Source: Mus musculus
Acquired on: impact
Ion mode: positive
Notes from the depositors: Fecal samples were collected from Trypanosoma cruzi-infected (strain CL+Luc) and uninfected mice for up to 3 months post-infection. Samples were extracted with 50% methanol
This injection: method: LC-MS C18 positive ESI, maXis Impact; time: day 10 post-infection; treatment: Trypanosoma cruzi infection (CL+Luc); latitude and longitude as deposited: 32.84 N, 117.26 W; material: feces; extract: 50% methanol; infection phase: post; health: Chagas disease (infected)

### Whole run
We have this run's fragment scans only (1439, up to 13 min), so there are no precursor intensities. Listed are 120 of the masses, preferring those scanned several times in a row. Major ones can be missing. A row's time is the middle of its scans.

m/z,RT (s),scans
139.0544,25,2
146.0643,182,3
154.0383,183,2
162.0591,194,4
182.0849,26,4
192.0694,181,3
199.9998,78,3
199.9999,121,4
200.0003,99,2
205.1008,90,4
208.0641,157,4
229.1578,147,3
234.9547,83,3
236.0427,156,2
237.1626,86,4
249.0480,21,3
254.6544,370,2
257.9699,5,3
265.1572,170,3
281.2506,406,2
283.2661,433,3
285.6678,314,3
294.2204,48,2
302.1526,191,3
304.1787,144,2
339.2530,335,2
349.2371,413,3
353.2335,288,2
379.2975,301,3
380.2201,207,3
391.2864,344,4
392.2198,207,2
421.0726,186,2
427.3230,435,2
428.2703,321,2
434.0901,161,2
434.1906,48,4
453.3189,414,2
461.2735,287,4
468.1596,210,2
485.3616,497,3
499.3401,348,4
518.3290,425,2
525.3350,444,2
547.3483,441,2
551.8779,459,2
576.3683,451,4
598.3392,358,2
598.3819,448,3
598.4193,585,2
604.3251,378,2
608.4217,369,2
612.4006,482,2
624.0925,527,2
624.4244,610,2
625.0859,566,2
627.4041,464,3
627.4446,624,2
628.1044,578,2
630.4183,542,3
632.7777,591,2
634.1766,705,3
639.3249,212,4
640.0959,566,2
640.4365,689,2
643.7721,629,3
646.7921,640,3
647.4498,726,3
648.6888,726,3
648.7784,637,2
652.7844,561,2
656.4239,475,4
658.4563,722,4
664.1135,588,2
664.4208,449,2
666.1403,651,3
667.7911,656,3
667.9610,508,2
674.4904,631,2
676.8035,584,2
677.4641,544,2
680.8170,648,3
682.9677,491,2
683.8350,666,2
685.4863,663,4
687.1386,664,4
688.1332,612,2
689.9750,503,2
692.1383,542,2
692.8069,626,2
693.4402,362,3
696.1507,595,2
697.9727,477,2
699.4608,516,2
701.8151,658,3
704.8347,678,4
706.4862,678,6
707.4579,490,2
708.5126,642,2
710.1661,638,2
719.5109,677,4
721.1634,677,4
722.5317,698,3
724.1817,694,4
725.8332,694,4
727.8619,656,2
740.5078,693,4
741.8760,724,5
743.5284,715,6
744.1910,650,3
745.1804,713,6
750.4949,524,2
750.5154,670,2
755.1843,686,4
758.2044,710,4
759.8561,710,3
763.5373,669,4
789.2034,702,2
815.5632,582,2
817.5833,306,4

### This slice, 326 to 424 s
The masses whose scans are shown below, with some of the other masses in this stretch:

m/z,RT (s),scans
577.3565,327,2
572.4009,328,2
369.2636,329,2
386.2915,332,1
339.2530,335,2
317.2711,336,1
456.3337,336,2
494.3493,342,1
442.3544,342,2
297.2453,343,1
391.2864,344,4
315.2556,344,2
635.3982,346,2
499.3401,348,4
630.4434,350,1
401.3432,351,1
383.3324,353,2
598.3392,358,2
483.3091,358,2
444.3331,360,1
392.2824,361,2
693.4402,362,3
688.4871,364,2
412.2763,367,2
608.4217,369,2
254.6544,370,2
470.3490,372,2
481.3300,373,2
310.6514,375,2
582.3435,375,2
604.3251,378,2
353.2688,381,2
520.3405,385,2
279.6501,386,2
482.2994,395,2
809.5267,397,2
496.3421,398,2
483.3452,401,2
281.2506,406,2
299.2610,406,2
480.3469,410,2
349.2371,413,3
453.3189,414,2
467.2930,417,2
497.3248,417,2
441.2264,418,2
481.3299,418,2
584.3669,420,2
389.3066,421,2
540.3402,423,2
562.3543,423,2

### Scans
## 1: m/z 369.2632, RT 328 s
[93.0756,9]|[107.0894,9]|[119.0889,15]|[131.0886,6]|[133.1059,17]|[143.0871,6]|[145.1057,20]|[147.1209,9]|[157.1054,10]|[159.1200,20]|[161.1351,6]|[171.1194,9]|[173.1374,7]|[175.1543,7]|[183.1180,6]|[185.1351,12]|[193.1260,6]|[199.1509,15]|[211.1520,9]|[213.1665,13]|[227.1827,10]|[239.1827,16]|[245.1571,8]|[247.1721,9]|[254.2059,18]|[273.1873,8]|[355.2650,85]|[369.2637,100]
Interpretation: Ion formula probably C21H37O5+. Another ion of the same compound would help confirm this. Some main peaks are unassigned, so the spectrum may be mixed.

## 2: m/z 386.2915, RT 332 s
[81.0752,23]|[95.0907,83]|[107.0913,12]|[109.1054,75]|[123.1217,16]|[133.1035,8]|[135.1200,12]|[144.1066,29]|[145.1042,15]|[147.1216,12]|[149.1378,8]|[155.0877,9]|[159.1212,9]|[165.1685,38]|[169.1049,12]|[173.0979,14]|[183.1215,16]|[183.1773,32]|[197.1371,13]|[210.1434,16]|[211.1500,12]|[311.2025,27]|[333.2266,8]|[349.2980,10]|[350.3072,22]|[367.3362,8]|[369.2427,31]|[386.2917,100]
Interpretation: The ion is C21H40NO5+. A better scan would help confirm this. Some main peaks are unassigned, so the spectrum may be mixed.

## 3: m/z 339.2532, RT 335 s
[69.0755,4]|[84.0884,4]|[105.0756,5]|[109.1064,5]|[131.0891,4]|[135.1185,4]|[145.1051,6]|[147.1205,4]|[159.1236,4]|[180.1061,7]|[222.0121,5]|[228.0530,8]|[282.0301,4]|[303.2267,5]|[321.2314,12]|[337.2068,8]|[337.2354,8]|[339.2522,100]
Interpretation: The ion is C18H36NaO4+. Another ion of the same compound would help confirm this.

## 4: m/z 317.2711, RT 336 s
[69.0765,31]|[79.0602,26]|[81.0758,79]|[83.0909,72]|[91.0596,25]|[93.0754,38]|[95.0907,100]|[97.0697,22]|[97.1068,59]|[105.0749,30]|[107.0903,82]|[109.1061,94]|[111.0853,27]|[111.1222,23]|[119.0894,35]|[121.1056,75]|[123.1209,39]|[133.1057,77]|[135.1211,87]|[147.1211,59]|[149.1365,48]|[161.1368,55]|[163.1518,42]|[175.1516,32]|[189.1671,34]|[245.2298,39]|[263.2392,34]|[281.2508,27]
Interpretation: Likely formula C18H36O4 ([M+H]+, ion C18H37O4+). Some main peaks are unassigned, so the spectrum may be mixed.

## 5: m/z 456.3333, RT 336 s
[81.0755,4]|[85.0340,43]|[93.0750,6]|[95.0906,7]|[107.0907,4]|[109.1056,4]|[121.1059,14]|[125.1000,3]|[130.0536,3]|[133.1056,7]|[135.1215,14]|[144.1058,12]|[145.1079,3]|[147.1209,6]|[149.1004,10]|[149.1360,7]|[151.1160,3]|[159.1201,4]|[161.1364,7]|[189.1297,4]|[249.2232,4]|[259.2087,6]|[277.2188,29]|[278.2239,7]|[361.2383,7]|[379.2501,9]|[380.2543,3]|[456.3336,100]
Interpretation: Ion formula probably C25H46NO6+.

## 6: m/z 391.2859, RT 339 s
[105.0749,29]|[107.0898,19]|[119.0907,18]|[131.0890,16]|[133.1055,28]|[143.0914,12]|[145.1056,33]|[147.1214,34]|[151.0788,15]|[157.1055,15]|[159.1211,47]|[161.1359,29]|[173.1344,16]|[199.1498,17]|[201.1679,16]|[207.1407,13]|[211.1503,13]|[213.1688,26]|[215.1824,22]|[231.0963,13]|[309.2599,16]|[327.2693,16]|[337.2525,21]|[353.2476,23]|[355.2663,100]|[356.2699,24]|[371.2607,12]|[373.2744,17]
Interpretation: The ion is C24H39O4+. A better scan would help confirm this. Some main peaks are unassigned, so the spectrum may be mixed.

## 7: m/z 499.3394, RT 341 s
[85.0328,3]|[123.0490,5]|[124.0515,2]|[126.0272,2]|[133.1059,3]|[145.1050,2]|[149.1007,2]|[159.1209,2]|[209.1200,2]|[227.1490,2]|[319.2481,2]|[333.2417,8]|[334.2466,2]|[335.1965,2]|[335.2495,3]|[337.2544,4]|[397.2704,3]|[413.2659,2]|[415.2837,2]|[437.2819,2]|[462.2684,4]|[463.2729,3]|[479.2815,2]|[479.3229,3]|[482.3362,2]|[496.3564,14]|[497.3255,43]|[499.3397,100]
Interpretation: Ion formula probably C29H48NaO5+. A better scan would help confirm this.

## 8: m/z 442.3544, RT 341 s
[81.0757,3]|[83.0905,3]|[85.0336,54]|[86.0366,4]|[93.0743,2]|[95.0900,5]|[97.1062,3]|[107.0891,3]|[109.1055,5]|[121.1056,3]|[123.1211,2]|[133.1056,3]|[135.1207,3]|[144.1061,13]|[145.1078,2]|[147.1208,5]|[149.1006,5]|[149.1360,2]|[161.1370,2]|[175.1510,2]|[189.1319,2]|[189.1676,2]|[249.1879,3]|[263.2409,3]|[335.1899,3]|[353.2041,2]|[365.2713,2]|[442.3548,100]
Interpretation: Ion formula probably C25H48NO5+.

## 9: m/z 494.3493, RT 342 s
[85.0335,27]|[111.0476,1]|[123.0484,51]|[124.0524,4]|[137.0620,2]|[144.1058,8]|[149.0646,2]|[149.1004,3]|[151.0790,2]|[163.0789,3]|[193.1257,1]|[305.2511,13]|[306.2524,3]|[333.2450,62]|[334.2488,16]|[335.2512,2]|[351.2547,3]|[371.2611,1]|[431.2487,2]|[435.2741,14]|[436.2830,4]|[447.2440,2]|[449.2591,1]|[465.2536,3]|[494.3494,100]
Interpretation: Ion formula probably C28H48NO6+. A better scan would help confirm this.

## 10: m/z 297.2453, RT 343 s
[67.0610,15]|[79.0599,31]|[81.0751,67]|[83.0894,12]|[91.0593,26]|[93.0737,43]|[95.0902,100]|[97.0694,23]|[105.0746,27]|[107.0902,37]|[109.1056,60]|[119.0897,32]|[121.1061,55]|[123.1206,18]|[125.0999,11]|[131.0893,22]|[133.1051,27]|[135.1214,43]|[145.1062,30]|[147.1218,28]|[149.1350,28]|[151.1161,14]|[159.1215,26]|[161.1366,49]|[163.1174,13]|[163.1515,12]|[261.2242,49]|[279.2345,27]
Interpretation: Ion formula probably C18H33O3+. A better scan would help confirm this. Some main peaks are unassigned, so the spectrum may be mixed.

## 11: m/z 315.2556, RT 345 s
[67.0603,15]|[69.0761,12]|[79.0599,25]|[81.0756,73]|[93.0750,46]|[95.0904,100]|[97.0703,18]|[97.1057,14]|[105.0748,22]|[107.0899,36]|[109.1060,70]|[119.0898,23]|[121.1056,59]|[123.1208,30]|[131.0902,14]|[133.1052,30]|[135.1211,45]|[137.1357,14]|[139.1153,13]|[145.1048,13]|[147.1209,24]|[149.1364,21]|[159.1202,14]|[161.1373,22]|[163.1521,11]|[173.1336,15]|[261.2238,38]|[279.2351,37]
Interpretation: Likely formula C18H34O4 ([M+H]+, ion C18H35O4+). Some main peaks are unassigned, so the spectrum may be mixed.

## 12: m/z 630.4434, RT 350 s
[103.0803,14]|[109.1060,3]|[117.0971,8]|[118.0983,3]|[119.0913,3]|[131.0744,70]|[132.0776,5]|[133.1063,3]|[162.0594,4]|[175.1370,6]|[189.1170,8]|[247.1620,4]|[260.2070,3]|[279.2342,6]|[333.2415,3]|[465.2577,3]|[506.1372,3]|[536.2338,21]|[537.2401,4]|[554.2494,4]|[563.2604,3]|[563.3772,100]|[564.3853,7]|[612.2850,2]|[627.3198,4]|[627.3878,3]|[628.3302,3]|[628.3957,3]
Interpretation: The ion is C30H64NO12+. A better scan would help confirm this.

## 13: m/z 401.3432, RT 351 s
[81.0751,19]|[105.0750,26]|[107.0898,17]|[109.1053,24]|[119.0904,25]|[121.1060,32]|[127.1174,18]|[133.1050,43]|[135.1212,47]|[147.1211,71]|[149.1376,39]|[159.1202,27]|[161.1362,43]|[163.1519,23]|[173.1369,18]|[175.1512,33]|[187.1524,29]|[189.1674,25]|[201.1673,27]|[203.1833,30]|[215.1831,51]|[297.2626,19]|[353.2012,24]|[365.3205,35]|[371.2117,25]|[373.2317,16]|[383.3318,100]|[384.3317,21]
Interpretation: The ion is C27H45O2+. Some main peaks are unassigned, so the spectrum may be mixed.

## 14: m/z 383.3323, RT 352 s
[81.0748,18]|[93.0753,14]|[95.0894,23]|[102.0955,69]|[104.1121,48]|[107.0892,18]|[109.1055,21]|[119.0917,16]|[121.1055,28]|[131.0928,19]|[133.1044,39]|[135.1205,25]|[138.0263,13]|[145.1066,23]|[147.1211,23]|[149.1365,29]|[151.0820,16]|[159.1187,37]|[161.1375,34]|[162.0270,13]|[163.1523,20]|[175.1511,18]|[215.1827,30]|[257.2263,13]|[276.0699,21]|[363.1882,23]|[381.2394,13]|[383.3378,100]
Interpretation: Low-mass fragments fit 159.1187 C12H15+.

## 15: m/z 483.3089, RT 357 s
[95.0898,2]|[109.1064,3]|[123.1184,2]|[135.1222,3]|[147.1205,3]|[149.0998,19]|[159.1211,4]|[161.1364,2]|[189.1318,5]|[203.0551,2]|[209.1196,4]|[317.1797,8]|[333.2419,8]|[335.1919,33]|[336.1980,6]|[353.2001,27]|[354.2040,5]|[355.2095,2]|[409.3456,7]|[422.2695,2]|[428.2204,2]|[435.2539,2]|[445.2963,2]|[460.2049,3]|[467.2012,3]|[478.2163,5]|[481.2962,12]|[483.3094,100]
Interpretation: Low-mass fragments fit 123.1184 C9H15+.

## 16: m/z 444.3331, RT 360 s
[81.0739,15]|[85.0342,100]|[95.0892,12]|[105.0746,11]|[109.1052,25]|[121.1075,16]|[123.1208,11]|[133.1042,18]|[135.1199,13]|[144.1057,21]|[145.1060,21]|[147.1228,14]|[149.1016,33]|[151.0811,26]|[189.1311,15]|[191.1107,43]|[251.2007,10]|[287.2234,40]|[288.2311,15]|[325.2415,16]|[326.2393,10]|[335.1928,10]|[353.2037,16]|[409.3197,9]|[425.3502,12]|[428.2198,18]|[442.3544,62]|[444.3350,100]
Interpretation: Ion formula probably C24H46NO6+. Some main peaks are unassigned, so the spectrum may be mixed.

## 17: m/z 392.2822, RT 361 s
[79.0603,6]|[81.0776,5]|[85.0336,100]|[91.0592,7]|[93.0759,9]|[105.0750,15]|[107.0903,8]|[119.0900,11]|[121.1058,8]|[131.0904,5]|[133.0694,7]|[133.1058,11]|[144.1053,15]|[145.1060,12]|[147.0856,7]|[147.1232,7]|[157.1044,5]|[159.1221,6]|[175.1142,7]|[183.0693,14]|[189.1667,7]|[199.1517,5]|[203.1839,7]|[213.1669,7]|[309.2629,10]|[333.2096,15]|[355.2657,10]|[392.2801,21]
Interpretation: Likely formula C23H37NO4 ([M+H]+, ion C23H38NO4+). Some main peaks are unassigned, so the spectrum may be mixed.

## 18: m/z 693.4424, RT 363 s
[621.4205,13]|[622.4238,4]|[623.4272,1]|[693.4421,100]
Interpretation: Likely formula C33H66O13 ([M+Na]+, ion C33H66NaO13+). Another ion of the same compound would help confirm this.

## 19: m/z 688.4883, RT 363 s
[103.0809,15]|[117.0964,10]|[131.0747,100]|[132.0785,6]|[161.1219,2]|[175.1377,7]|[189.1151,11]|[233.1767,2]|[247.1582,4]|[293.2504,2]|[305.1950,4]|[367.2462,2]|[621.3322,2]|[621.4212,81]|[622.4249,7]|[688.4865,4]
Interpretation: Appears at about the same time as scan 18, and the two masses fit one molecule, C33H66O13, as [M+Na]+ there and [M+NH4]+ here. That would make the ion C33H70NO13+.
Peak formulas, by exact mass: 688.4865 C33H70NO13+ precursor; 621.4212 C32H61O11+; 189.1151 C12H15NO+•

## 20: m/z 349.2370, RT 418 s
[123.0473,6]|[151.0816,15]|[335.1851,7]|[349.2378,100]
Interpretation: Ion formula probably C21H33O4+. A better scan would help confirm this.

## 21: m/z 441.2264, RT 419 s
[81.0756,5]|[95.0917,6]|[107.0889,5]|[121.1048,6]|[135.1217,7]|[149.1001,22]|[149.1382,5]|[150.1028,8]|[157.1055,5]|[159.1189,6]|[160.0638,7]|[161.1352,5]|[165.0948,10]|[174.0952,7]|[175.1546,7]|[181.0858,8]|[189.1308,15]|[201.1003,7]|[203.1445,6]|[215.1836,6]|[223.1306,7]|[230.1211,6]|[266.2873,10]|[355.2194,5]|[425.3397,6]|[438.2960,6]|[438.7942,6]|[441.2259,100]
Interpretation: The ion is C24H34NaO6+. A better scan would help confirm this.

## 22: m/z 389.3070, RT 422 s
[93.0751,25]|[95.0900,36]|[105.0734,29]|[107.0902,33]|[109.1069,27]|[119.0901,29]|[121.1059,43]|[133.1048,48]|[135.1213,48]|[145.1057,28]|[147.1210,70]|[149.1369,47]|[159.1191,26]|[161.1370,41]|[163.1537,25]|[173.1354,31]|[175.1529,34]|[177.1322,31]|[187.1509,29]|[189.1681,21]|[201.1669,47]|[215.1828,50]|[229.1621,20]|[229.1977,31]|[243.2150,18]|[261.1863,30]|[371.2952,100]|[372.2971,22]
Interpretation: The ion is C25H41O3+. A better scan would help confirm this. Some main peaks are unassigned, so the spectrum may be mixed.

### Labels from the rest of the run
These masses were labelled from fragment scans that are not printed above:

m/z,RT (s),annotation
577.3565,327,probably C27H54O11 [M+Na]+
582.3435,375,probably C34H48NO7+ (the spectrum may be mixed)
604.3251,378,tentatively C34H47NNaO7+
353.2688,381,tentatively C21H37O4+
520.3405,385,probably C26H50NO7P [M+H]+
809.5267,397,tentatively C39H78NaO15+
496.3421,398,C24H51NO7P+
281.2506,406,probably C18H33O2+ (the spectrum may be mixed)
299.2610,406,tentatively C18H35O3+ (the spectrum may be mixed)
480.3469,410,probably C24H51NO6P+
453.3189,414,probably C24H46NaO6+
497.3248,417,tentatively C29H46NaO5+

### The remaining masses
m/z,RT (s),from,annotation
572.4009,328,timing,probably [M+NH4]+ of the molecule that gives 577.3565 (C27H54O11)
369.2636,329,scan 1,tentatively C21H37O5+ (the spectrum may be mixed)
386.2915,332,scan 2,probably C21H40NO5+ (the spectrum may be mixed)
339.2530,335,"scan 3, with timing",probably [M+Na]+ of the molecule that gives 317.2711 (C18H36O4)
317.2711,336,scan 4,probably C18H36O4 [M+H]+ (the spectrum may be mixed)
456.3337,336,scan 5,tentatively C25H46NO6+
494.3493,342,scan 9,tentatively C28H48NO6+
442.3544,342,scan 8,tentatively C25H48NO5+
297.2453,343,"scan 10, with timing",probably [M+H-H2O]+ of the molecule that gives 315.2556 (C18H34O4)
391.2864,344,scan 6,probably C24H39O4+ (the spectrum may be mixed)
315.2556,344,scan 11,probably C18H34O4 [M+H]+ (the spectrum may be mixed)
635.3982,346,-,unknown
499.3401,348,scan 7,tentatively C29H48NaO5+
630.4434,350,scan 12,probably C30H64NO12+
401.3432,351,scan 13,probably C27H45O2+ (the spectrum may be mixed)
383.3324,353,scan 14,unknown
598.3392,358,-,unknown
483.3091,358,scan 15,unknown
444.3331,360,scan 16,tentatively C24H46NO6+ (the spectrum may be mixed)
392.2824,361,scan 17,probably C23H37NO4 [M+H]+ (the spectrum may be mixed)
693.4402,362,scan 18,probably C33H66O13 [M+Na]+
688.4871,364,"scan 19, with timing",probably [M+NH4]+ of the molecule that gives 693.4402 (C33H66O13)
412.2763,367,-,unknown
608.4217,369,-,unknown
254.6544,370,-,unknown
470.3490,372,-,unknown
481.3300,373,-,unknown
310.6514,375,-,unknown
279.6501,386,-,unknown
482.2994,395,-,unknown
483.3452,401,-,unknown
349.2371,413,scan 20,tentatively C21H33O4+
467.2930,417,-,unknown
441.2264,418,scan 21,probably C24H34NaO6+
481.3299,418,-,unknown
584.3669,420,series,"probably an ethoxylated polymer, one of a series with steps of C2H4O"
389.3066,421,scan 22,probably C25H41O3+ (the spectrum may be mixed)
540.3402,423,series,"probably an ethoxylated polymer, one of a series with steps of C2H4O"
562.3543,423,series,"probably an ethoxylated polymer, one of a series with steps of C2H4O"

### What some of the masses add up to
- At 327 s, 2 masses probably come from one molecule, C27H54O11: 577.3565 [M+Na]+ and 572.4009 [M+NH4]+.
- At 336 s, 2 masses probably come from one molecule, C18H36O4: 317.2711 [M+H]+ and 339.2530 [M+Na]+.
- At 344 s, 2 masses probably come from one molecule, C18H34O4: 315.2556 [M+H]+ and 297.2453 [M+H-H2O]+.
- At 362 s, 2 masses probably come from one molecule, C33H66O13: 693.4402 [M+Na]+ and 688.4871 [M+NH4]+.